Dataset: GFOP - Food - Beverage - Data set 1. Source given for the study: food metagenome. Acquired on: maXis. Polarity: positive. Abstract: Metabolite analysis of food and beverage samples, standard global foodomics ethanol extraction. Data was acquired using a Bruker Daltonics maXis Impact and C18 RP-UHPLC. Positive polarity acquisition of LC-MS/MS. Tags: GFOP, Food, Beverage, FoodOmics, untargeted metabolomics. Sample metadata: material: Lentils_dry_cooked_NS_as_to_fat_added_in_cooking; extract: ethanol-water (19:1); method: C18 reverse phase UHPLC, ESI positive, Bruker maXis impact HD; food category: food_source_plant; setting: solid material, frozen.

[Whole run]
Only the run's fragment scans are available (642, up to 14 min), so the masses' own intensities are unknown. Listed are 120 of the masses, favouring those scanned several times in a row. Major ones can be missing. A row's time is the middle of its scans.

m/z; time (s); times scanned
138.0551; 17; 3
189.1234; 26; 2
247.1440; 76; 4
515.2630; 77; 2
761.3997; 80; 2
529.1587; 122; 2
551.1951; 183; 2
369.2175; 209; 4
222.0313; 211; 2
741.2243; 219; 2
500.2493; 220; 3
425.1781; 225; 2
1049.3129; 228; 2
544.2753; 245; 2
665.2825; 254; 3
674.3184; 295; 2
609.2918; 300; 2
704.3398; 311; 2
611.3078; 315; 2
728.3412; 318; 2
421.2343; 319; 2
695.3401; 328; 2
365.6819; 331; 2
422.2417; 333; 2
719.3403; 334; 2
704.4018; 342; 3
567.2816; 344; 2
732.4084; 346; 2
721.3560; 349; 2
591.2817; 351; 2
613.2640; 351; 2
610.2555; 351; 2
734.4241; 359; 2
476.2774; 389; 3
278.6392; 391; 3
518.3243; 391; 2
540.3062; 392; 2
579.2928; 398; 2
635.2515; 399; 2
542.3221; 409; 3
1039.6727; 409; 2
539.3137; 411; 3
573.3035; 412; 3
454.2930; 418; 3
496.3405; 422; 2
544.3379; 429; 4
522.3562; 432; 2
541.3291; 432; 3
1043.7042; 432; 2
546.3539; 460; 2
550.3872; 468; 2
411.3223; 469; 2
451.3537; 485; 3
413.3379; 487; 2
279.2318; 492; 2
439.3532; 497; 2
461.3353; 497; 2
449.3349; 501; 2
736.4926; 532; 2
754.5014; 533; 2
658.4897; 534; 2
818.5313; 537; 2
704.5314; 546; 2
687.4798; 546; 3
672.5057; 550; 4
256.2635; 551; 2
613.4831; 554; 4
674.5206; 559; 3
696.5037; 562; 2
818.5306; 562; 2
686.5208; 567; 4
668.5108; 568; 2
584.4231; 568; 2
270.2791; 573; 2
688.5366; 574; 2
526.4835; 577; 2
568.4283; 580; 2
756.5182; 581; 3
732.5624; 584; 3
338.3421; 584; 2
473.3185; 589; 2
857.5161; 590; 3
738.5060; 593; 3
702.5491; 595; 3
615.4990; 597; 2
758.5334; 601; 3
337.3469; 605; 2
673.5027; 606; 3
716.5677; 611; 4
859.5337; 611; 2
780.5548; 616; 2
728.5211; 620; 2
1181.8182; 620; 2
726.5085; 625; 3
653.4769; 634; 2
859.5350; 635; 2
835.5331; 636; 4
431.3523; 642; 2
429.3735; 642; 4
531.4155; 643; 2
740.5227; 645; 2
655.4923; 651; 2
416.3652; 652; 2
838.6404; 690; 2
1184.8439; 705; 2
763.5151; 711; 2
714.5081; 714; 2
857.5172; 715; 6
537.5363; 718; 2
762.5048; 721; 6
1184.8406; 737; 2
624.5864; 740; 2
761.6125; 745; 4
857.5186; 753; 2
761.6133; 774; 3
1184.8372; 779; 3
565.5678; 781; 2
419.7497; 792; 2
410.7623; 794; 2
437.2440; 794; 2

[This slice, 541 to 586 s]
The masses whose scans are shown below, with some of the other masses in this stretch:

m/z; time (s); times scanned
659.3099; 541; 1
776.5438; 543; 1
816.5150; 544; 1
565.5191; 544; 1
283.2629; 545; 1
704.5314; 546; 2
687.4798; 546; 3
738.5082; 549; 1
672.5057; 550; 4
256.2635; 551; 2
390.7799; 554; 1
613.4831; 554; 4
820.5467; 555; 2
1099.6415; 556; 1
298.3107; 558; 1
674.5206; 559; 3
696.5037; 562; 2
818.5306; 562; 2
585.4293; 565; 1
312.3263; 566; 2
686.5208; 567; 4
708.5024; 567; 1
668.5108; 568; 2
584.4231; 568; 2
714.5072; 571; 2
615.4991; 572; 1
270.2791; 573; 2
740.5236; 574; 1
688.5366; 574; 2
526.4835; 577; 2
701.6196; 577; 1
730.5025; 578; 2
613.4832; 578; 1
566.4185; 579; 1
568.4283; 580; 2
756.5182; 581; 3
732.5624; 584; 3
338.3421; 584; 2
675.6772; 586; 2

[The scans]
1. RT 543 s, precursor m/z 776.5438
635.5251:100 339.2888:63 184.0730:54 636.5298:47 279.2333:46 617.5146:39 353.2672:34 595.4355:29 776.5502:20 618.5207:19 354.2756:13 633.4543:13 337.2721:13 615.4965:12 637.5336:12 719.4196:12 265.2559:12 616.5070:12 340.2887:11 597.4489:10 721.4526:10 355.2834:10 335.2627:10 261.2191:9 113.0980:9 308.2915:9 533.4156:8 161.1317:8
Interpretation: Composition C41H79NO10P+; not identified further. Estimated probability 0.99.
Peak formulas, by exact mass: 776.5502: C41H79NO10P+ (precursor) | 635.5251: C39H71O6+ | 633.4543: C34H66O8P+ | 617.5146: C39H69O5+ | 616.5070: C35H71NO5P+ | 597.4489: C31H66O8P+ | 279.2333: C18H31O2+

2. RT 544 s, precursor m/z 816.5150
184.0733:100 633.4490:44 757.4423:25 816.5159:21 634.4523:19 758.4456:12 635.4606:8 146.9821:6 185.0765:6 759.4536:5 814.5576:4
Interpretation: Composition C44H76NNaO9P+; not identified further. Estimated probability 0.93.
Peak formulas, by exact mass: 816.5159: C44H76NNaO9P+ (precursor) | 757.4423: C41H67NaO9P+ | 146.9821: C2H5NaO4P+

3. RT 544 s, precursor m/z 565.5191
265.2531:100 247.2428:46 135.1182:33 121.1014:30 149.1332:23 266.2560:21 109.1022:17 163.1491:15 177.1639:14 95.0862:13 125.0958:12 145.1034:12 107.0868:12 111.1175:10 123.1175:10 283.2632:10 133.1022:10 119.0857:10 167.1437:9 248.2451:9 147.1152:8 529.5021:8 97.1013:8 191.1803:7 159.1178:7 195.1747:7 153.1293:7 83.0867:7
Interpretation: Composition C36H69O4+; not identified further. Estimated probability 1.00.
Peak formulas, by exact mass: 529.5021: C36H65O2+ | 283.2632: C18H35O2+ | 265.2531: C18H33O+ | 247.2428: C18H31+ | 195.1747: C13H23O+ | 191.1803: C14H23+ | 177.1639: C13H21+ | 167.1437: C11H19O+ | 163.1491: C12H19+ | 159.1178: C12H15+ | 149.1332: C11H17+ | 135.1182: C10H15+ | 133.1022: C10H13+ | 125.0958: C8H13O+ | 123.1175: C9H15+ | 121.1014: C9H13+ | 119.0857: C9H11+ | 111.1175: C8H15+ | 109.1022: C8H13+ | 107.0868: C8H11+ | 97.1013: C7H13+ | 95.0862: C7H11+ | 83.0867: C6H11+

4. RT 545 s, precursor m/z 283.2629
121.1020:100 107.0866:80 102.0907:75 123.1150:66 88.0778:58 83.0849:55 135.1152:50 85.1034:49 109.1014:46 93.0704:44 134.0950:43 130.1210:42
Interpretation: Ion C18H35O2+, likely [M+H]+ of C18H34O2; structure open.

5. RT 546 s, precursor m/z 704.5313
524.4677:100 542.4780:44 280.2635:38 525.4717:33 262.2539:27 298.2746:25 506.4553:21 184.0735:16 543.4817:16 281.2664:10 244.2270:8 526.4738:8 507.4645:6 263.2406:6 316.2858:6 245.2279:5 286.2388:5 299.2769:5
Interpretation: Tentatively the lipid HexCer 32:1;O4 (C38H73NO10, [M+H]+). Estimated probability 0.67.
Peak formulas, by exact mass: 542.4780: C32H64NO5+ | 524.4677: C32H62NO4+ | 316.2858: C18H38NO3+ | 298.2746: C18H36NO2+ | 286.2388: C16H32NO3+ | 280.2635: C18H34NO+ | 262.2539: C18H32N+ | 245.2279: C18H29+

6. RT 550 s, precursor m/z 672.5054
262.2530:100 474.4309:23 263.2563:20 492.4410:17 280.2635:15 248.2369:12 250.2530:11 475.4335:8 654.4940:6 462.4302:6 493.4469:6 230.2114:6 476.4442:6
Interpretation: Likely the lipid HexCer 31:2;O3 (C37H69NO9, [M+H]+). Estimated probability 0.81.
Peak formulas, by exact mass: 654.4940: C37H68NO8+ | 492.4410: C31H58NO3+ | 474.4309: C31H56NO2+ | 280.2635: C18H34NO+ | 262.2530: C18H32N+ | 250.2530: C17H32N+ | 230.2114: C13H28NO2+

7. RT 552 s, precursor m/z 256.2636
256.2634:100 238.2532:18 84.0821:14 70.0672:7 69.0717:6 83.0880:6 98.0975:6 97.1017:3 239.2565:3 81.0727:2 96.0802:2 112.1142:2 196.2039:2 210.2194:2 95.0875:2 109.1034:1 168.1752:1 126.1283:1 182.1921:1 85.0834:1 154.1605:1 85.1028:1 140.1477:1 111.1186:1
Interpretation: Ion C16H34NO+, likely [M+H]+ of C16H33NO; structure open. A better scan would help confirm this. Estimated probability 0.78.
Peak formulas, by exact mass: 256.2634: C16H34NO+ (precursor) | 238.2532: C16H32N+ | 182.1921: C12H24N+ | 168.1752: C11H22N+ | 154.1605: C10H20N+ | 126.1283: C8H16N+ | 98.0975: C6H12N+ | 97.1017: C7H13+ | 96.0802: C6H10N+ | 84.0821: C5H10N+

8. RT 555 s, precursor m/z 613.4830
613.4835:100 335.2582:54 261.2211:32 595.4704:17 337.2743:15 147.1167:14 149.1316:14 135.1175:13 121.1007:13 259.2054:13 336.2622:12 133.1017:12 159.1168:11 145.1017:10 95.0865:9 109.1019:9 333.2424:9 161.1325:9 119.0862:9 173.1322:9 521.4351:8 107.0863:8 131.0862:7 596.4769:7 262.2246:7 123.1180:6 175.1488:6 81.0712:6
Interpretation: Ion C39H65O5+, likely [M+H]+ of C39H64O5; structure open. Estimated probability 0.97.
Peak formulas, by exact mass: 613.4835: C39H65O5+ (precursor) | 337.2743: C21H37O3+ | 335.2582: C21H35O3+ | 333.2424: C21H33O3+ | 175.1488: C13H19+ | 173.1322: C13H17+ | 161.1325: C12H17+ | 159.1168: C12H15+ | 147.1167: C11H15+ | 145.1017: C11H13+ | 135.1175: C10H15+ | 133.1017: C10H13+ | 131.0862: C10H11+ | 123.1180: C9H15+ | 121.1007: C9H13+ | 119.0862: C9H11+ | 109.1019: C8H13+ | 107.0863: C8H11+ | 95.0865: C7H11+ | 81.0712: C6H9+

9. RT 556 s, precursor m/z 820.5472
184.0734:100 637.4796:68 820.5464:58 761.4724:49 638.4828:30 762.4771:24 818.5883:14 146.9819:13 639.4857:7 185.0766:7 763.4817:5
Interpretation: Composition C44H80NNaO9P+; not identified further. Estimated probability 0.94.
Peak formulas, by exact mass: 820.5464: C44H80NNaO9P+ (precursor) | 637.4796: C41H66O3P+ | 146.9819: C2H5NaO4P+

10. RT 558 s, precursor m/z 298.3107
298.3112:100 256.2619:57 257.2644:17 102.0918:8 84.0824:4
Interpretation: Composition C19H40NO+; not identified further. A better scan would help confirm this.

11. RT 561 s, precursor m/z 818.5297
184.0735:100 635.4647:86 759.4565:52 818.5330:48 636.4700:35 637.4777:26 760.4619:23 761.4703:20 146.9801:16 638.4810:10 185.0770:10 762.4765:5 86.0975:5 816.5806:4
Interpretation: Best ion formula, uncertain: C44H78NNaO9P+. Estimated probability 0.83.
Peak formulas, by exact mass: 146.9801: C3HNO6+• | 86.0975: C5H12N+

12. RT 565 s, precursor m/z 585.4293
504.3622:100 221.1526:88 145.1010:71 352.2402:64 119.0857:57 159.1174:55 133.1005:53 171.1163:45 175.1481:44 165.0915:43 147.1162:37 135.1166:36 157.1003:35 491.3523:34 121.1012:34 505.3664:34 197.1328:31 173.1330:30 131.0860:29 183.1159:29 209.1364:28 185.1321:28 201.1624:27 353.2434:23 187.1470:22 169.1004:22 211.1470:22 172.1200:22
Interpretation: Best ion formula, uncertain: C40H57O3+.

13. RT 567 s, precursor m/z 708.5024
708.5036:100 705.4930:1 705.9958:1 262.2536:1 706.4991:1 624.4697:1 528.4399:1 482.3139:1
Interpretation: Composition C38H71NNaO9+; not identified further. Another ion of the same compound would help confirm this.

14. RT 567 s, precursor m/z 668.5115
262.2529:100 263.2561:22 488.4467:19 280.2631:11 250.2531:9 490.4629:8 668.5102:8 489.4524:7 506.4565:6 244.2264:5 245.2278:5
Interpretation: Tentatively the lipid HexCer 32:3;O2 (C38H69NO8, [M+H]+). Estimated probability 0.62.
Peak formulas, by exact mass: 668.5102: C38H70NO8+ (precursor) | 506.4565: C32H60NO3+ | 490.4629: C32H60NO2+ | 488.4467: C32H58NO2+ | 262.2529: C18H32N+ | 250.2531: C17H32N+ | 245.2278: C18H29+

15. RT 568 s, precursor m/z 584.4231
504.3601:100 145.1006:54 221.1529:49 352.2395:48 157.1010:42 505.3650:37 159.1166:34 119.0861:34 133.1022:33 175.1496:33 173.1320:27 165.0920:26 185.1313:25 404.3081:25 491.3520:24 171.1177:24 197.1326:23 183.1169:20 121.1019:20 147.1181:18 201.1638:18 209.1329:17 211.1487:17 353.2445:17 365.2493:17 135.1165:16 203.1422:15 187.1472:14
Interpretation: Small ions: 171.1177 C13H15+, 147.1181 C11H15+, 133.1022 C10H13+, 121.1019 C9H13+, 119.0861 C9H11+.

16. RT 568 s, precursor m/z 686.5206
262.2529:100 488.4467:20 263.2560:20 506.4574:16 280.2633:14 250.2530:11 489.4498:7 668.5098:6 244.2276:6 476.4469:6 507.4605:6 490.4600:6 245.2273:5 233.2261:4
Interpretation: Tentatively the lipid HexCer 32:2;O3 (C38H71NO9, [M+H]+). Estimated probability 0.62.
Peak formulas, by exact mass: 668.5098: C38H70NO8+ | 506.4574: C32H60NO3+ | 488.4467: C32H58NO2+ | 476.4469: C31H58NO2+ | 262.2529: C18H32N+ | 250.2530: C17H32N+ | 245.2273: C18H29+ | 244.2276: C14H30NO2+

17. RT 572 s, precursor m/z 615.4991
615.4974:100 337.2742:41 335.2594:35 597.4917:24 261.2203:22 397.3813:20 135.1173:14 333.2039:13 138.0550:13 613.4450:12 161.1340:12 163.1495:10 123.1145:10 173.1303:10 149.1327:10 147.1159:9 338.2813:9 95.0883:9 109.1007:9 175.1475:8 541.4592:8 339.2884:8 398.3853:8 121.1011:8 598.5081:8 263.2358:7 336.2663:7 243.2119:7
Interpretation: Composition C39H67O5+; not identified further. A better scan would help confirm this.

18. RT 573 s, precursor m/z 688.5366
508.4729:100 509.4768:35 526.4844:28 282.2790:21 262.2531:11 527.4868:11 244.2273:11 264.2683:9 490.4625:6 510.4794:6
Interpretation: Tentatively the lipid HexCer 32:1;O3 (C38H73NO9, [M+H]+). Estimated probability 0.55.
Peak formulas, by exact mass: 526.4844: C32H64NO4+ | 508.4729: C32H62NO3+ | 490.4625: C32H60NO2+ | 262.2531: C18H32N+ | 244.2273: C14H30NO2+

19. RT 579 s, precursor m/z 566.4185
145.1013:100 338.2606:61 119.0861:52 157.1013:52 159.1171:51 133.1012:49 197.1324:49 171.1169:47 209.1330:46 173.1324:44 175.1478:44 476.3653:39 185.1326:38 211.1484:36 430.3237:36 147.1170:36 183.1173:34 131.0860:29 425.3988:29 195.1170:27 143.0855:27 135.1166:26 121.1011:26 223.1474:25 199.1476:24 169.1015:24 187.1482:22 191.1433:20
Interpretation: Tentatively the lipid LPE 24:0 (C29H60NO7P, [M+H]+). A better scan would help confirm this. Estimated probability 0.69.
Peak formulas, by exact mass: 425.3988: C27H53O3+ | 223.1474: C10H24O3P+ | 211.1484: C16H19+ | 209.1330: C16H17+ | 197.1324: C15H17+ | 195.1170: C15H15+ | 191.1433: C13H19O+ | 187.1482: C14H19+ | 185.1326: C14H17+ | 183.1173: C14H15+ | 173.1324: C13H17+ | 171.1169: C13H15+ | 169.1015: C13H13+ | 159.1171: C12H15+ | 157.1013: C12H13+ | 147.1170: C11H15+ | 145.1013: C11H13+ | 143.0855: C11H11+ | 135.1166: C10H15+ | 133.1012: C10H13+ | 131.0860: C10H11+ | 121.1011: C9H13+ | 119.0861: C9H11+

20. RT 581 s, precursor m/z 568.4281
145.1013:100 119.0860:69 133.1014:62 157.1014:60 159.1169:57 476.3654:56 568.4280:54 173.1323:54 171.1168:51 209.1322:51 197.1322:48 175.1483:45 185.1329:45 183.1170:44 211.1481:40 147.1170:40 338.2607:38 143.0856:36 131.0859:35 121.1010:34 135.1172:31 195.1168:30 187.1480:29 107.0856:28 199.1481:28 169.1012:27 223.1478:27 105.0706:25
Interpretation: Small ions: 171.1168 C13H15+, 169.1012 C13H13+, 159.1169 C12H15+, 157.1014 C12H13+, 147.1170 C11H15+, 145.1013 C11H13+, 143.0856 C11H11+, 135.1172 C10H15+, 133.1014 C10H13+, 131.0859 C10H11+, 121.1010 C9H13+, 119.0860 C9H11+, 107.0856 C8H11+, 105.0706 C8H9+.

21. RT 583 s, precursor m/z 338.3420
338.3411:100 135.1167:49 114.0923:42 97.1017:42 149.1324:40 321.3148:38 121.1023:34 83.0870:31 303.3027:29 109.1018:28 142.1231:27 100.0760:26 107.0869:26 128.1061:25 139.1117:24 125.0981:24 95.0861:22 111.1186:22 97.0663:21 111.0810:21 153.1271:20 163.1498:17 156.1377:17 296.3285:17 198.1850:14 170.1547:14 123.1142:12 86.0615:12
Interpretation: Candidate ion formulas, none certain: C22H44NO+, score 0.75. If right, neutral C22H43NO, [M+H]+. If C22H44NO+: fragment formulas: 170.1547 C10H20NO+, 163.1498 C12H19+, 153.1271 C10H17O+, 149.1324 C11H17+, 142.1231 C8H16NO+, 139.1117 C9H15O+, 135.1167 C10H15+, 121.1023 C9H13+, 114.0923 C6H12NO+, 111.0810 C7H11O+, 109.1018 C8H13+, 107.0869 C8H11+, 100.0760 C5H10NO+, 97.1017 C7H13+, 95.0861 C7H11+.

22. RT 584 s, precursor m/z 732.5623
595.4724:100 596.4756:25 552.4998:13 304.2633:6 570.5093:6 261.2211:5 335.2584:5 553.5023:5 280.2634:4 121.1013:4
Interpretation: Composition C40H78NO10+; not identified further.

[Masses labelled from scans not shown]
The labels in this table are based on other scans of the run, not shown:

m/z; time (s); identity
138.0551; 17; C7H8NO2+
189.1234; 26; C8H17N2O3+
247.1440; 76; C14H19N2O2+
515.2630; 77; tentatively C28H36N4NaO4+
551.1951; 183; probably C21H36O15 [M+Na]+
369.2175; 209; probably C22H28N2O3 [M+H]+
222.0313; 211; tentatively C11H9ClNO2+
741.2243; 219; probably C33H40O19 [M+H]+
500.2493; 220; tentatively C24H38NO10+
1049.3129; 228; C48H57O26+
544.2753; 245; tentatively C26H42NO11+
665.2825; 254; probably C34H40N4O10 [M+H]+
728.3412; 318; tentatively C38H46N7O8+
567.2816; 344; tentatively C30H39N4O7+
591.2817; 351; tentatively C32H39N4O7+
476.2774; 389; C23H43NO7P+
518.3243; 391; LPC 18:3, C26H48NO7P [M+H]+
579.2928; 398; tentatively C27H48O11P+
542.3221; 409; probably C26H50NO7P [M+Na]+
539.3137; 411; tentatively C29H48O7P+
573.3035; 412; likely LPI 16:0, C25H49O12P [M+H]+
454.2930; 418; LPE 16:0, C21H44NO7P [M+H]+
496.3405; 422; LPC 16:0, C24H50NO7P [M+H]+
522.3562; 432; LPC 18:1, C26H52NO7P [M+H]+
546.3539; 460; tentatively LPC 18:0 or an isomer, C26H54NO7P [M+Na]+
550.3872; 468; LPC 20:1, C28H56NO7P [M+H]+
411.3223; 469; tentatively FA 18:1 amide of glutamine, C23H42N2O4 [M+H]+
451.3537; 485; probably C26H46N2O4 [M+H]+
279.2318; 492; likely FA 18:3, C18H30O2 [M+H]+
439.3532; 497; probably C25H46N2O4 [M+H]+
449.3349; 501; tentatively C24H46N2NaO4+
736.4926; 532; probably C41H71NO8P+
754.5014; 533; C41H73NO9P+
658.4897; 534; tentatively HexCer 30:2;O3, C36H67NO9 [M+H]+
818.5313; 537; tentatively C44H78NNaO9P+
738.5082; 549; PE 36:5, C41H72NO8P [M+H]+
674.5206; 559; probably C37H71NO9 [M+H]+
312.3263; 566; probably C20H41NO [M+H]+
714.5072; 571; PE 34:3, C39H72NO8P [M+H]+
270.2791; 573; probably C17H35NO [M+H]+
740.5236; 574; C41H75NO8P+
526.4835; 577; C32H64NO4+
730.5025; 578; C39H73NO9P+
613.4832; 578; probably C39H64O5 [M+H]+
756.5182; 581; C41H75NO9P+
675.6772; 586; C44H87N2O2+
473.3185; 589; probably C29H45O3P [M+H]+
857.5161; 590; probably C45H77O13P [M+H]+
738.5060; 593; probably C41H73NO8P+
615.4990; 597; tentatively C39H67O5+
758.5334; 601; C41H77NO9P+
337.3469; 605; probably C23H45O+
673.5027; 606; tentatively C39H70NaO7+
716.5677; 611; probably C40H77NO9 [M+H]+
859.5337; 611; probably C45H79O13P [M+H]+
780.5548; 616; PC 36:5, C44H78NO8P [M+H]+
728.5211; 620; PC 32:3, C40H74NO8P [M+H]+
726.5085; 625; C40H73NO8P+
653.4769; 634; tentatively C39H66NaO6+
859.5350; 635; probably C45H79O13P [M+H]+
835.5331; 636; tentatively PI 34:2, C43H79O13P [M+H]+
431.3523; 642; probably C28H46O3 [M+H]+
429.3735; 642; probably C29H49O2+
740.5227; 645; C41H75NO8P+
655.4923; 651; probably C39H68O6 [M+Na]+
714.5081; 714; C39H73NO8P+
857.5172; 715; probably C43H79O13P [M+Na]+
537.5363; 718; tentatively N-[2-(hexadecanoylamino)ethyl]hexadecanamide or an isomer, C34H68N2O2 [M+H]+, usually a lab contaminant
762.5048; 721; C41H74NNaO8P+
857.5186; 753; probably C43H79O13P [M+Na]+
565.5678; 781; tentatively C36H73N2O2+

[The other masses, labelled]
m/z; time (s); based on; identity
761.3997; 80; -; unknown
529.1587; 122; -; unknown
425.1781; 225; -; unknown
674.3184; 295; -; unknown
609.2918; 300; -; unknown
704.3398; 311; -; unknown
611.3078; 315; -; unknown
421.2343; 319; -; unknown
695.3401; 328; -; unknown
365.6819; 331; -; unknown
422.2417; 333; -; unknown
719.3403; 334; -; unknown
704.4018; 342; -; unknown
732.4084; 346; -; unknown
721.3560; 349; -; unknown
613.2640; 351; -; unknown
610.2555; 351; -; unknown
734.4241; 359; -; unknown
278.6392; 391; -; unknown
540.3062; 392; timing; probably [M+Na]+ of the molecule that gives 518.3243 (LPC 18:3)
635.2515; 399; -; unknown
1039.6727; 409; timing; probably [2M+H]+ of the molecule that gives 542.3221 (C26H50NO7P)
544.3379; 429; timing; probably [M+Na]+ of the molecule that gives 522.3562 (LPC 18:1)
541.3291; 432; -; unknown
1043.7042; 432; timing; probably [2M+H]+ of the molecule that gives 522.3562 (LPC 18:1)
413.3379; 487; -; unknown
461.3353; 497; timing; probably [M+Na]+ of the molecule that gives 439.3532 (C25H46N2O4)
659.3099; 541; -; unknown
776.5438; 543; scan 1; C41H79NO10P+
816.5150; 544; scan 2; C44H76NNaO9P+
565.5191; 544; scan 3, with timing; probably [2M+H]+ of the molecule that gives 283.2629 (C18H34O2)
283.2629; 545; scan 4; probably C18H34O2 [M+H]+
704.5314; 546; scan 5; tentatively HexCer 32:1;O4, C38H73NO10 [M+H]+
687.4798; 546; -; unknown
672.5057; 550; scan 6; likely HexCer 31:2;O3, C37H69NO9 [M+H]+
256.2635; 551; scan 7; probably C16H33NO [M+H]+
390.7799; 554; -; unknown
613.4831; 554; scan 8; probably C39H64O5 [M+H]+
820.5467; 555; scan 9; C44H80NNaO9P+
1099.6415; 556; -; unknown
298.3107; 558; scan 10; probably C19H40NO+
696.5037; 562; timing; probably [M+Na]+ of the molecule that gives 674.5206 (C37H71NO9)
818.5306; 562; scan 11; tentatively C44H78NNaO9P+
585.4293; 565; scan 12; tentatively C40H57O3+
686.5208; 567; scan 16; tentatively HexCer 32:2;O3, C38H71NO9 [M+H]+
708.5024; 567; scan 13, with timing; probably [M+Na]+ of the molecule that gives 686.5208 (tentatively HexCer 32:2;O3)
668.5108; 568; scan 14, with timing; tentatively HexCer 32:3;O2, C38H69NO8 [M+H]+, though it may just be [M+H-H2O]+ of the molecule that gives 686.5208 (tentatively HexCer 32:2;O3)
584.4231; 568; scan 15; unknown
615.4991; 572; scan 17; probably C39H67O5+
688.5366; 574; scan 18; tentatively HexCer 32:1;O3, C38H73NO9 [M+H]+
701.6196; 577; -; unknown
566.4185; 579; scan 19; tentatively LPE 24:0, C29H60NO7P [M+H]+
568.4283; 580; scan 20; unknown
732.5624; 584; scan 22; probably C40H78NO10+
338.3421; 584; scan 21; unknown
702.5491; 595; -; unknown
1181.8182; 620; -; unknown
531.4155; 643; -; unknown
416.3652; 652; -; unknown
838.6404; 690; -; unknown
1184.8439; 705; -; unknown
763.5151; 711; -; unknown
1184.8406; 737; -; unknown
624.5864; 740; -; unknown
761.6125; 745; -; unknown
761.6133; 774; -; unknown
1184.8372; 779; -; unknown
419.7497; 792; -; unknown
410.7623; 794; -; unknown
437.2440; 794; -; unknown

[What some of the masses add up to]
- At 391 s, 2 masses probably come from one molecule, LPC 18:3 (C26H48NO7P): 518.3243 [M+H]+ and 540.3062 [M+Na]+.
- At 409 s, 2 masses probably come from one molecule, C26H50NO7P: 542.3221 [M+Na]+ and 1039.6727 [2M+H]+.
- At 432 s, 3 masses probably come from one molecule, LPC 18:1 (C26H52NO7P): 522.3562 [M+H]+, 544.3379 [M+Na]+ and 1043.7042 [2M+H]+.
- At 497 s, 2 masses probably come from one molecule, C25H46N2O4: 439.3532 [M+H]+ and 461.3353 [M+Na]+.
- At 545 s, 2 masses probably come from one molecule, C18H34O2: 283.2629 [M+H]+ and 565.5191 [2M+H]+.
- At 559 s, 2 masses probably come from one molecule, C37H71NO9: 674.5206 [M+H]+ and 696.5037 [M+Na]+.
- At 567 s, 2 masses probably come from one molecule, tentatively HexCer 32:2;O3 (C38H71NO9): 686.5208 [M+H]+ and 708.5024 [M+Na]+.